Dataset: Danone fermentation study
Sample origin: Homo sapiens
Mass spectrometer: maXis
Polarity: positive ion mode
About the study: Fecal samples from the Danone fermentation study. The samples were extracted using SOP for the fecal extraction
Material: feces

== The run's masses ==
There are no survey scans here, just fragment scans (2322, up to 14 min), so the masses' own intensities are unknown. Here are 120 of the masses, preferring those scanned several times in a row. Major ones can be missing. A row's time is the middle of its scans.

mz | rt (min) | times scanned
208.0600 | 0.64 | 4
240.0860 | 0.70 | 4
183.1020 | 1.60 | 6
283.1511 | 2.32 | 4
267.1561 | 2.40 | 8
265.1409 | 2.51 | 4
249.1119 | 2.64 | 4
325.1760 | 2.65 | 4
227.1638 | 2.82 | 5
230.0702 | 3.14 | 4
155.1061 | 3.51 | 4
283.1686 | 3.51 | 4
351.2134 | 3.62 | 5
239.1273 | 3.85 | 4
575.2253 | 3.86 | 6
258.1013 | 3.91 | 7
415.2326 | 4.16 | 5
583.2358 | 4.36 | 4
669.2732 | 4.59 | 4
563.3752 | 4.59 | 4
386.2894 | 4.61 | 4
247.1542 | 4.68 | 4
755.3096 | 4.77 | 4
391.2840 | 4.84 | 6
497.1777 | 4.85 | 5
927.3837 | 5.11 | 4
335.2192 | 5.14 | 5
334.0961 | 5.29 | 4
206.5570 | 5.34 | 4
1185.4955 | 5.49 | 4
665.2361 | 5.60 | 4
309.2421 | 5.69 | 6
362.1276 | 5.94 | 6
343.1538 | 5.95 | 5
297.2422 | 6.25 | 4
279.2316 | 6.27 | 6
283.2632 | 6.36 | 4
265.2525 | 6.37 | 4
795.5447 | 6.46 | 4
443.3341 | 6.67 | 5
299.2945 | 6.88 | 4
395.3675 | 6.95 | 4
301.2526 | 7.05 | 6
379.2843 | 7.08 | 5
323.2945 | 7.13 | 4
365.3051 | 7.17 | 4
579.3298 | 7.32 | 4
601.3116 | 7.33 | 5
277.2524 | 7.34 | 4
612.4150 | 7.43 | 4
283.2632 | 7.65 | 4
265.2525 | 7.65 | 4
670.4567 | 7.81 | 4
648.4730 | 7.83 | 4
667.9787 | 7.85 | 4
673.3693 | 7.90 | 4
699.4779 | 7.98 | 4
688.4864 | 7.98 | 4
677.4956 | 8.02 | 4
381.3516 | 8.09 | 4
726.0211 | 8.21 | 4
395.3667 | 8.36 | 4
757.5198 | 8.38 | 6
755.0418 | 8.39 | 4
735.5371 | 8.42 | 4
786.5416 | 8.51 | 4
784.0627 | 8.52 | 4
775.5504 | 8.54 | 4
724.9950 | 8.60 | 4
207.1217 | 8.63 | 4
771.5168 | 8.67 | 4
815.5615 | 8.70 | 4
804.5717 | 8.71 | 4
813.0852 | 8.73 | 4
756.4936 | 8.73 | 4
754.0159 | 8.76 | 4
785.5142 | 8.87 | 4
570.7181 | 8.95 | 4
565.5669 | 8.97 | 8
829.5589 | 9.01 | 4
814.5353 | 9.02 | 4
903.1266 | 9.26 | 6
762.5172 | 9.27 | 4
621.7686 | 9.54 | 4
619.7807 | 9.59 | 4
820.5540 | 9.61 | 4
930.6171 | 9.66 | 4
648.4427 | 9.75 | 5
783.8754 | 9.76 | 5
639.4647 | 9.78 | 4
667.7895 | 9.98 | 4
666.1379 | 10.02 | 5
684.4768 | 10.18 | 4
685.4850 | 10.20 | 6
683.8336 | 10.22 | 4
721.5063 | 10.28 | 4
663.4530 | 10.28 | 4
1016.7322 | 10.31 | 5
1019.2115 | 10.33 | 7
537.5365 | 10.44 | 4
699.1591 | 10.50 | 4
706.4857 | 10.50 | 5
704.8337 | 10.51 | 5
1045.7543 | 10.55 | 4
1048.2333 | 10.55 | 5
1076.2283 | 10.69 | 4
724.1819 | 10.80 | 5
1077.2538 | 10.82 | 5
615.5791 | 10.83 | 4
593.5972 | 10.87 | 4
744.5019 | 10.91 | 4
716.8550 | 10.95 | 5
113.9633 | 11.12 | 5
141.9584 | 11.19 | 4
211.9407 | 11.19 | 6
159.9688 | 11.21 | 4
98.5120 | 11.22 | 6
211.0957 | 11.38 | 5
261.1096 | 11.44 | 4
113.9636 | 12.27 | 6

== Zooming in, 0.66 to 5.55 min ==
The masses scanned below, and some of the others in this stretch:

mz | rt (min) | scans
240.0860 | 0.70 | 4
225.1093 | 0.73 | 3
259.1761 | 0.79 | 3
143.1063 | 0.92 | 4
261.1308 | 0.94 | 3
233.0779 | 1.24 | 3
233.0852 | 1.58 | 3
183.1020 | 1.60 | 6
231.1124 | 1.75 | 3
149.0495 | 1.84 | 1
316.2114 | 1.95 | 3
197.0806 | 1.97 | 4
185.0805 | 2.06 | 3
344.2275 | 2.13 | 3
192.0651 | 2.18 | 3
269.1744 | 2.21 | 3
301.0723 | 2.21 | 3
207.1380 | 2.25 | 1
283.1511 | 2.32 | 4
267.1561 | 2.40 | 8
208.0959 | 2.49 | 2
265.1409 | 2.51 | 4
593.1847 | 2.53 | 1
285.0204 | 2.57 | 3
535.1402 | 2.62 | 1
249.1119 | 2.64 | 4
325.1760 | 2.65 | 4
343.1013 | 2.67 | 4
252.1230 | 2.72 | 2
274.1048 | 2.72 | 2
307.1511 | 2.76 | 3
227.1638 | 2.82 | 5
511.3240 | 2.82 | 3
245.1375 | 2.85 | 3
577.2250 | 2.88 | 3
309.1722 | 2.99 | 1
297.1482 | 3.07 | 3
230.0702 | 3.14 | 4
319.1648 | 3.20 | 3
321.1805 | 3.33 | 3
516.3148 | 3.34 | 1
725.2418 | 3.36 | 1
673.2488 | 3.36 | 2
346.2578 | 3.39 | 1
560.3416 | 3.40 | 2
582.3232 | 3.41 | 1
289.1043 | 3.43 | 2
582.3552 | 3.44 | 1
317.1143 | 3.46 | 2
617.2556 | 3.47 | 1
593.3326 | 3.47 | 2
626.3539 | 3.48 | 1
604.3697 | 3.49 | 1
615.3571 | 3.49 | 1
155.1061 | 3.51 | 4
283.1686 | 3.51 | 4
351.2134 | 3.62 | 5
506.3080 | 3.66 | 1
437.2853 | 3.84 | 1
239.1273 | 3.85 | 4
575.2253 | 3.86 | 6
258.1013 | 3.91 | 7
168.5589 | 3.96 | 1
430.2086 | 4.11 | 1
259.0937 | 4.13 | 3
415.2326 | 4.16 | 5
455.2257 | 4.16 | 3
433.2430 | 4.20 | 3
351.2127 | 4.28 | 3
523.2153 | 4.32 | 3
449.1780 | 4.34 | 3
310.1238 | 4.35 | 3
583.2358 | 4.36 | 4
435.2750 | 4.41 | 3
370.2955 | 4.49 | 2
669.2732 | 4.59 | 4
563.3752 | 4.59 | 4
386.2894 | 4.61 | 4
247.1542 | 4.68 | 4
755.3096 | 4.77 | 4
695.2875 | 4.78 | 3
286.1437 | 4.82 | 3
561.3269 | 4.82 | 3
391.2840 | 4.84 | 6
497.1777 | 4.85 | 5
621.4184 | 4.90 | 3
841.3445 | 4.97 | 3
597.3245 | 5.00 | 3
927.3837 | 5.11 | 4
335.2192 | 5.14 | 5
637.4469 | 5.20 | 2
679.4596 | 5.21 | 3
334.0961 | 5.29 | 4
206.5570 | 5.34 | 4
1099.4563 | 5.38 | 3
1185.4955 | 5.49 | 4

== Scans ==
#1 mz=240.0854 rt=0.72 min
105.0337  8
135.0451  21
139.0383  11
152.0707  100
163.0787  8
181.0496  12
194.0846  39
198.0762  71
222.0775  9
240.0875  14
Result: By mass alone: 152.0707 C8H10NO2+.

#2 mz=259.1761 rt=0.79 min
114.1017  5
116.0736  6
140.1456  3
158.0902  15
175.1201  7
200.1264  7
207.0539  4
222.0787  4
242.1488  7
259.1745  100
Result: Ion formula probably C11H23N4O3+.

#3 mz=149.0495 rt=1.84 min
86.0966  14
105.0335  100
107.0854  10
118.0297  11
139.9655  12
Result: Unknown.

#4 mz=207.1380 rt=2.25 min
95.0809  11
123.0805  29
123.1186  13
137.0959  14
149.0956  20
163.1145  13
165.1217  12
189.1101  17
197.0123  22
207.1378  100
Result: Ion formula C13H19O2+; adduct and structure open.

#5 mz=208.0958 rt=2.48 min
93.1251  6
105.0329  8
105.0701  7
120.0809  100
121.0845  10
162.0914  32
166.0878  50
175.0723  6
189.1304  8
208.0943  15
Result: Likely formula C11H13NO3 ([M+H]+, ion C11H14NO3+). A better scan would help confirm this. (p = 0.88).
Possible structures for C11H13NO3 [M+H]+ (probability): 0.32 N-acetylphenylalanine, CC(=O)NC(Cc1ccccc1)C(=O)O; 0.68 other
Peak formulas, by exact mass: 208.0943: C11H14NO3+ (precursor); 162.0914: C10H12NO+; 120.0809: C8H10N+; 105.0701: C8H9+; 105.0329: C7H5O+

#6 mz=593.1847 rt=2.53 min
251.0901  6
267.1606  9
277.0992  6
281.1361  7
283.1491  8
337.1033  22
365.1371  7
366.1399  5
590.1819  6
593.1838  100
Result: Ion formula C26H34NaO14+; adduct and structure open. Another ion of the same compound would help confirm this.

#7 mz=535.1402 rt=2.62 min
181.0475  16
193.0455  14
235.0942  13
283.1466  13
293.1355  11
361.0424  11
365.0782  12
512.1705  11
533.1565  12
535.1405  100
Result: Ion formula probably C23H28NaO13+. A better scan would help confirm this.

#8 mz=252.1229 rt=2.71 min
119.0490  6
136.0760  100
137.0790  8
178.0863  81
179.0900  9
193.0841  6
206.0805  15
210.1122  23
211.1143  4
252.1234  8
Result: C13H17NO4, [M+H]+, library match (level 2). SMILES CCOC(=O)C(Cc1ccc(O)cc1)NC(C)=O.
Peak formulas, by exact mass: 252.1234: C13H18NO4+ (precursor); 210.1122: C11H16NO3+; 206.0805: C11H12NO3+; 178.0863: C10H12NO2+ (*C(Cc1ccc(O)cc1)NC(C)=O); 136.0760: C8H10NO+ tyrosine immonium; 119.0490: C8H7O+

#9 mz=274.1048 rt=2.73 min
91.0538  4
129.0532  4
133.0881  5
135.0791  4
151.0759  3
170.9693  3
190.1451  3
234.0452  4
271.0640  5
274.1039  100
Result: Elutes with scan 8, and together they fit one molecule, C13H17NO4, as [M+H]+ there and [M+Na]+ here. The ion is then C13H17NNaO4+.

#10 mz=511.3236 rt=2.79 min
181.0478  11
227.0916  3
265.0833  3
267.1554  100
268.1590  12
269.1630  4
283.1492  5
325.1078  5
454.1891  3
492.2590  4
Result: Ion formula C26H48NaO8+; adduct and structure open. A better scan would help confirm this. (p = 0.96).
Peak formulas, by exact mass: 267.1554: C13H24NaO4+

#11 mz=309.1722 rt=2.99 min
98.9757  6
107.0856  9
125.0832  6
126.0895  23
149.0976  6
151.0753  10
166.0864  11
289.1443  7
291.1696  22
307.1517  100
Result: By mass alone: 107.0856 C8H11+.

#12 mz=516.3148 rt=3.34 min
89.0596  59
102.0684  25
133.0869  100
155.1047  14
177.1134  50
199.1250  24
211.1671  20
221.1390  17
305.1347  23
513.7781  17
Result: Ion formula probably C26H46NO9+. A better scan would help confirm this.

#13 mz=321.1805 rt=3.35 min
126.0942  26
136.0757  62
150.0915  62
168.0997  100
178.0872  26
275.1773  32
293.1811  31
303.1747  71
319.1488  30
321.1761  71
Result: By mass alone: 150.0915 C9H12NO+, 136.0757 C8H10NO+. Commonly read as 136.0757 (tyrosine immonium), though other structures fit.

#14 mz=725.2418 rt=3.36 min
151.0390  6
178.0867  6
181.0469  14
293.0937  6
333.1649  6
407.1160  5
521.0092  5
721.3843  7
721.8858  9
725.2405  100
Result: Ion formula probably C35H42NaO15+.

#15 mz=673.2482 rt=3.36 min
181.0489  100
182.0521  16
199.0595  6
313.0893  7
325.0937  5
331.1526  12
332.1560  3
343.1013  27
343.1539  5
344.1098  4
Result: Ion formula probably C34H41O14+. (p = 0.88). Class: Tannins.
Peak formulas, by exact mass: 343.1539: C20H23O5+; 343.1013: C15H19O9+; 331.1526: C19H23O5+; 199.0595: C9H11O5+; 181.0489: C9H9O4+

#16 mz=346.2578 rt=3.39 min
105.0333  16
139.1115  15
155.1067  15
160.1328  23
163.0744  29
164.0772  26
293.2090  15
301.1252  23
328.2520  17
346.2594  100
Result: Ion formula probably C18H36NO5+. A better scan would help confirm this.

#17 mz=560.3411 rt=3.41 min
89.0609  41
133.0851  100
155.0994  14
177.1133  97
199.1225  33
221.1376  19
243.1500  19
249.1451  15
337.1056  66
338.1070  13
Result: Ion formula probably C28H50NO10+. A better scan would help confirm this.

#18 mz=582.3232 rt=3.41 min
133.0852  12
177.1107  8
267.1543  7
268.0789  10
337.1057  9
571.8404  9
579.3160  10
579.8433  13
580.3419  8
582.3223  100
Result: Ion formula probably C28H49NNaO10+. Another ion of the same compound would help confirm this.

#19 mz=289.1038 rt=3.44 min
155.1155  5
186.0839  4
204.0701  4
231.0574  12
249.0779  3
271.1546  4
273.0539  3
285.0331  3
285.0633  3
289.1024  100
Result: Ion formula probably C14H18NaO5+. A better scan would help confirm this.

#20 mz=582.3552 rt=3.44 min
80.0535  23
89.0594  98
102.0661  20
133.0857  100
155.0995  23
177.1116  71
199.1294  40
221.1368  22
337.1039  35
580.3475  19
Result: By mass alone: 133.0857 C6H13O3+, 102.0661 C3H8N3O+, 89.0594 C4H9O2+. Commonly read as 133.0857 (polyethylene glycol unit), 89.0594 (polyethylene glycol unit), though other structures fit.

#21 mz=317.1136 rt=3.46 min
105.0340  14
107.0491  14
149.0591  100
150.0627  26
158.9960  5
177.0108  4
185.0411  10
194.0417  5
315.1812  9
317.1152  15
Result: Likely formula C15H21ClO5 ([M+H]+, ion C15H22ClO5+). A better scan would help confirm this. (p = 0.78).
Possible structures for C15H21ClO5 [M+H]+ (probability): 0.10 2-[2-[2-(2-chloroethoxy)ethoxy]ethoxy]ethyl benzoate, O=C(OCCOCCOCCOCCCl)c1ccccc1 (in silico); 0.90 other
Peak formulas, by exact mass: 317.1152: C15H22ClO5+ (precursor); 149.0591: C9H9O2+; 107.0491: C7H7O+; 105.0340: C7H5O+

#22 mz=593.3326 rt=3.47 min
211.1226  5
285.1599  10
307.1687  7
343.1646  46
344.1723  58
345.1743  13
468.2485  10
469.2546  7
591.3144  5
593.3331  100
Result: Likely formula C33H44N4O6 ([M+H]+, ion C33H45N4O6+). (p = 0.83). Class: Tetrapyrroles and derivatives.
Possible structures for C33H44N4O6 [M+H]+ (probability): 0.12 CCC1=C(C)C(=O)NC1CC1=NC(=Cc2[nH]c(CC3NC(=O)C(CC)C3C)c(C)c2CCC(=O)O)C(CCC(=O)O)=C1C (in silico); 0.04 CCC=C(C)C(Cc1[nH]c(C=C2N=C(CC3NC(=O)C(C)=C3CC)C(C)=C2CCC(=O)O)c(CCC(=O)O)c1C)NC=O; 0.84 other
Peak formulas, by exact mass: 593.3331: C33H45N4O6+ (precursor); 469.2546: C26H35N3O5+•; 468.2485: C26H34N3O5+; 344.1723: C19H24N2O4+•; 343.1646: C19H23N2O4+; 307.1687: C21H23O2+; 285.1599: C17H21N2O2+; 211.1226: C14H15N2+

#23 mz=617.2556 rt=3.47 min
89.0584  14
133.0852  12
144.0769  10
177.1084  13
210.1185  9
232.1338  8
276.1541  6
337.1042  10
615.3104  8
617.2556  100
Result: Ion formula probably C30H42NaO12+. A better scan would help confirm this.

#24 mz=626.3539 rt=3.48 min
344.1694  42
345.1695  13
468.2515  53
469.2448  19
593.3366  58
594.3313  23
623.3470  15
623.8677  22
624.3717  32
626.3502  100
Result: Ion formula probably C30H53NNaO11+. Another ion of the same compound would help confirm this.

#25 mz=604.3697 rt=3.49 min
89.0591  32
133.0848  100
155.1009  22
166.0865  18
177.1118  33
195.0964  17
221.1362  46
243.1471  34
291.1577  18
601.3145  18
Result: Ion formula probably C30H54NO11+.

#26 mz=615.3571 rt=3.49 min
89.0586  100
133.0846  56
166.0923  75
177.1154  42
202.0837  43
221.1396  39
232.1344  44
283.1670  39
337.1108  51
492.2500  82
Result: Ion formula probably C28H55O14+. This spectrum alone may not be enough to confirm it.

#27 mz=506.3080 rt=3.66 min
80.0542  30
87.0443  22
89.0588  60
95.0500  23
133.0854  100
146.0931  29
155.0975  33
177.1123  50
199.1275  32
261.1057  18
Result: By mass alone: 133.0854 C6H13O3+, 87.0443 C4H7O2+. Commonly read as 133.0854 (polyethylene glycol unit), though other structures fit.

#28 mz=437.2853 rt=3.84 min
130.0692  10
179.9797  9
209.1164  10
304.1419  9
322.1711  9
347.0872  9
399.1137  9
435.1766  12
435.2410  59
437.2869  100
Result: Unassigned.

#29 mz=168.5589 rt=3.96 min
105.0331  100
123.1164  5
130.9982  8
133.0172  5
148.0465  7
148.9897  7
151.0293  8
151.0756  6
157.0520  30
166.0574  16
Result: No annotation.

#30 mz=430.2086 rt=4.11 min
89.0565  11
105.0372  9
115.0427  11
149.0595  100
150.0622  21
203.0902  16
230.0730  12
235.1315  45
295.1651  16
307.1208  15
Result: Likely formula C20H28O9 ([M+NH4]+, ion C20H32NO9+). A better scan would help confirm this. (p = 0.79).
Peak formulas, by exact mass: 235.1315: C14H19O3+; 230.0730: C17H10O+•; 203.0902: C9H15O5+; 149.0595: C9H9O2+

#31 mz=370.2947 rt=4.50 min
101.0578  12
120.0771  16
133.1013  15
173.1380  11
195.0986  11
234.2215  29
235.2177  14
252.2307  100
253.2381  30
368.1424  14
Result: Ion formula C21H40NO4+; adduct and structure open.

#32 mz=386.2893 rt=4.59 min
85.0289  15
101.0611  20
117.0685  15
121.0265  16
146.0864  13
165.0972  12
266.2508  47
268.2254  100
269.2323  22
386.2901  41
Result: Ion formula probably C21H40NO5+.

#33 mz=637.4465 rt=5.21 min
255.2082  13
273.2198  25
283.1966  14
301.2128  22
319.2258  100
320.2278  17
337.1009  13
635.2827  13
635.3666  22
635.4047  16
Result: Ion formula C40H61O6+; adduct and structure open.

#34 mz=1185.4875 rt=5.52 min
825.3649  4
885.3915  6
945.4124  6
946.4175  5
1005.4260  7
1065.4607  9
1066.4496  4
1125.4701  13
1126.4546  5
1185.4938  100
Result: Mass differences fit C6H12O6 to 1005.4260.

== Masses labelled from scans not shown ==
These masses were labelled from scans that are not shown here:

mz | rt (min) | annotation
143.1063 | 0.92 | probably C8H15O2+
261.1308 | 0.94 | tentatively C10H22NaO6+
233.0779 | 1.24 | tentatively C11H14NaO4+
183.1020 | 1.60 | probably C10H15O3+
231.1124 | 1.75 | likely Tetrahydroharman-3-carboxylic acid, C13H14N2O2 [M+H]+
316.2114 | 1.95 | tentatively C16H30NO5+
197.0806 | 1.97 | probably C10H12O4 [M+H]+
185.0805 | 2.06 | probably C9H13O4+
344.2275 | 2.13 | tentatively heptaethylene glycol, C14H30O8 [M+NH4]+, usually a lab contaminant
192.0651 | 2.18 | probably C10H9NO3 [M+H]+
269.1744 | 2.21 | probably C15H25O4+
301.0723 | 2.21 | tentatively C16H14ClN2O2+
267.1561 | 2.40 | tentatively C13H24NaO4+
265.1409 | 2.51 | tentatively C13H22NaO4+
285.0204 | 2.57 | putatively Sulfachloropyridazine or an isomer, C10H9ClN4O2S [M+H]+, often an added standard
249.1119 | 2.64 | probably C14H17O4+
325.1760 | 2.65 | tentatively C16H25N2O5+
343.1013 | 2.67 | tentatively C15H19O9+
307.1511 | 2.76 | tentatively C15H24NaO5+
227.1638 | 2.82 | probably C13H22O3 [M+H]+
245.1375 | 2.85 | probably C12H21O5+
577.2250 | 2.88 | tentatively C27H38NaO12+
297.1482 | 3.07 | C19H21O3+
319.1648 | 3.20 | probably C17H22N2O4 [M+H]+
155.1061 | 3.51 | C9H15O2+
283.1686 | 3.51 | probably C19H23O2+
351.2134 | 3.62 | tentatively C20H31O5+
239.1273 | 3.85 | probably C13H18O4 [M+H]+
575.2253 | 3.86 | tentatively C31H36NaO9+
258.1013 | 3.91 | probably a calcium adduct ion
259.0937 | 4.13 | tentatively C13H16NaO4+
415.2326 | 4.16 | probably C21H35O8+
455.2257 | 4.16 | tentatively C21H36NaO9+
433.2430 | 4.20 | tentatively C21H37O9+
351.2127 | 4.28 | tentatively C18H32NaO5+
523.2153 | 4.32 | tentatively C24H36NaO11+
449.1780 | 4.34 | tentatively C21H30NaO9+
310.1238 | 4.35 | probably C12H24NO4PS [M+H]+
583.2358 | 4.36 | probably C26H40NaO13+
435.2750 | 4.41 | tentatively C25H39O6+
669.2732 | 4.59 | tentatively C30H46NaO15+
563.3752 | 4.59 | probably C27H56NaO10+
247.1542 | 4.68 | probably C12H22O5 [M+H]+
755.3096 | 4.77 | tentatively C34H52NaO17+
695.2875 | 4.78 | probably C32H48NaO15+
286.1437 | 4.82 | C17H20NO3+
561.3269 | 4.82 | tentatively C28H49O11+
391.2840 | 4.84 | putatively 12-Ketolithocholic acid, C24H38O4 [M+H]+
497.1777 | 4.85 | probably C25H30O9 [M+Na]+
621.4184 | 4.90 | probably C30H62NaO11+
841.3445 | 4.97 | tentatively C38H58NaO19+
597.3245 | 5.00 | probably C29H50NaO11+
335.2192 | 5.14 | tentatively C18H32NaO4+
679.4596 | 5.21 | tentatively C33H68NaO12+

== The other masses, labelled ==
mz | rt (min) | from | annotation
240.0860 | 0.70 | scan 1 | not assigned
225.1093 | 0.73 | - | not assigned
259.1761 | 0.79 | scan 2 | tentatively C11H23N4O3+
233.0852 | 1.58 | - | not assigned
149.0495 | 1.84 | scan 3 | not assigned
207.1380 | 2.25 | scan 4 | probably C13H19O2+
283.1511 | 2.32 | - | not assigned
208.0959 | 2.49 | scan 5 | probably C11H13NO3 [M+H]+
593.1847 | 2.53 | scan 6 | probably C26H34NaO14+
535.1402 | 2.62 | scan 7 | tentatively C23H28NaO13+
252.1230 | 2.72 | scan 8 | putatively CCOC(=O)C(Cc1ccc(O)cc1)NC(C)=O, C13H17NO4 [M+H]+
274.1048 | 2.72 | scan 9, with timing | probably [M+Na]+ of the molecule that gives 252.1230 (putatively CCOC(=O)C(Cc1ccc(O)cc1)NC(C)=O)
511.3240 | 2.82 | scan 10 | probably C26H48NaO8+
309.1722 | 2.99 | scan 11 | not assigned
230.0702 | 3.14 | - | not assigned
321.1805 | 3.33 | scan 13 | not assigned
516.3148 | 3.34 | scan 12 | tentatively C26H46NO9+, in a PEG-type series, so probably a contaminant
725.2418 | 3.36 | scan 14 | tentatively C35H42NaO15+
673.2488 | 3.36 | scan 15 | tentatively C34H41O14+
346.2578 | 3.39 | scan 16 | tentatively C18H36NO5+
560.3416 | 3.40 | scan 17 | tentatively C28H50NO10+, in a PEG-type series, so probably a contaminant
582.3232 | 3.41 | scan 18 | tentatively C28H49NNaO10+
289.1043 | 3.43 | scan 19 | tentatively C14H18NaO5+
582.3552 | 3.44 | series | likely a PEG-type polymer or detergent, one of a series with steps of C2H4O
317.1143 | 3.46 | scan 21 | probably C15H21ClO5 [M+H]+
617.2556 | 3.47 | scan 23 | tentatively C30H42NaO12+
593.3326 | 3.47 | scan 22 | probably C33H44N4O6 [M+H]+
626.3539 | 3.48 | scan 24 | tentatively C30H53NNaO11+
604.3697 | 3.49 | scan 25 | tentatively C30H54NO11+, in a PEG-type series, so probably a contaminant
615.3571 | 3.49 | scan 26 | tentatively C28H55O14+
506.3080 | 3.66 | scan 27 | not assigned
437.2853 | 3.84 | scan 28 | not assigned
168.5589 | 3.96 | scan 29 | not assigned
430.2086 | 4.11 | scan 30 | probably C20H28O9 [M+NH4]+
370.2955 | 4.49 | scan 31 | probably C21H40NO4+
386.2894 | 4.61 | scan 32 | tentatively C21H40NO5+
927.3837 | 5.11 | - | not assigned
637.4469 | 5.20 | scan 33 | probably C40H61O6+
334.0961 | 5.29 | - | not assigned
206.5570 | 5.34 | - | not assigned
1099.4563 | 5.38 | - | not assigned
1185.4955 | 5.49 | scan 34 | not assigned

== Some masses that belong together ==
- At 2.72 min, 2 masses probably come from one molecule, putatively CCOC(=O)C(Cc1ccc(O)cc1)NC(C)=O (C13H17NO4): 252.1230 [M+H]+ and 274.1048 [M+Na]+.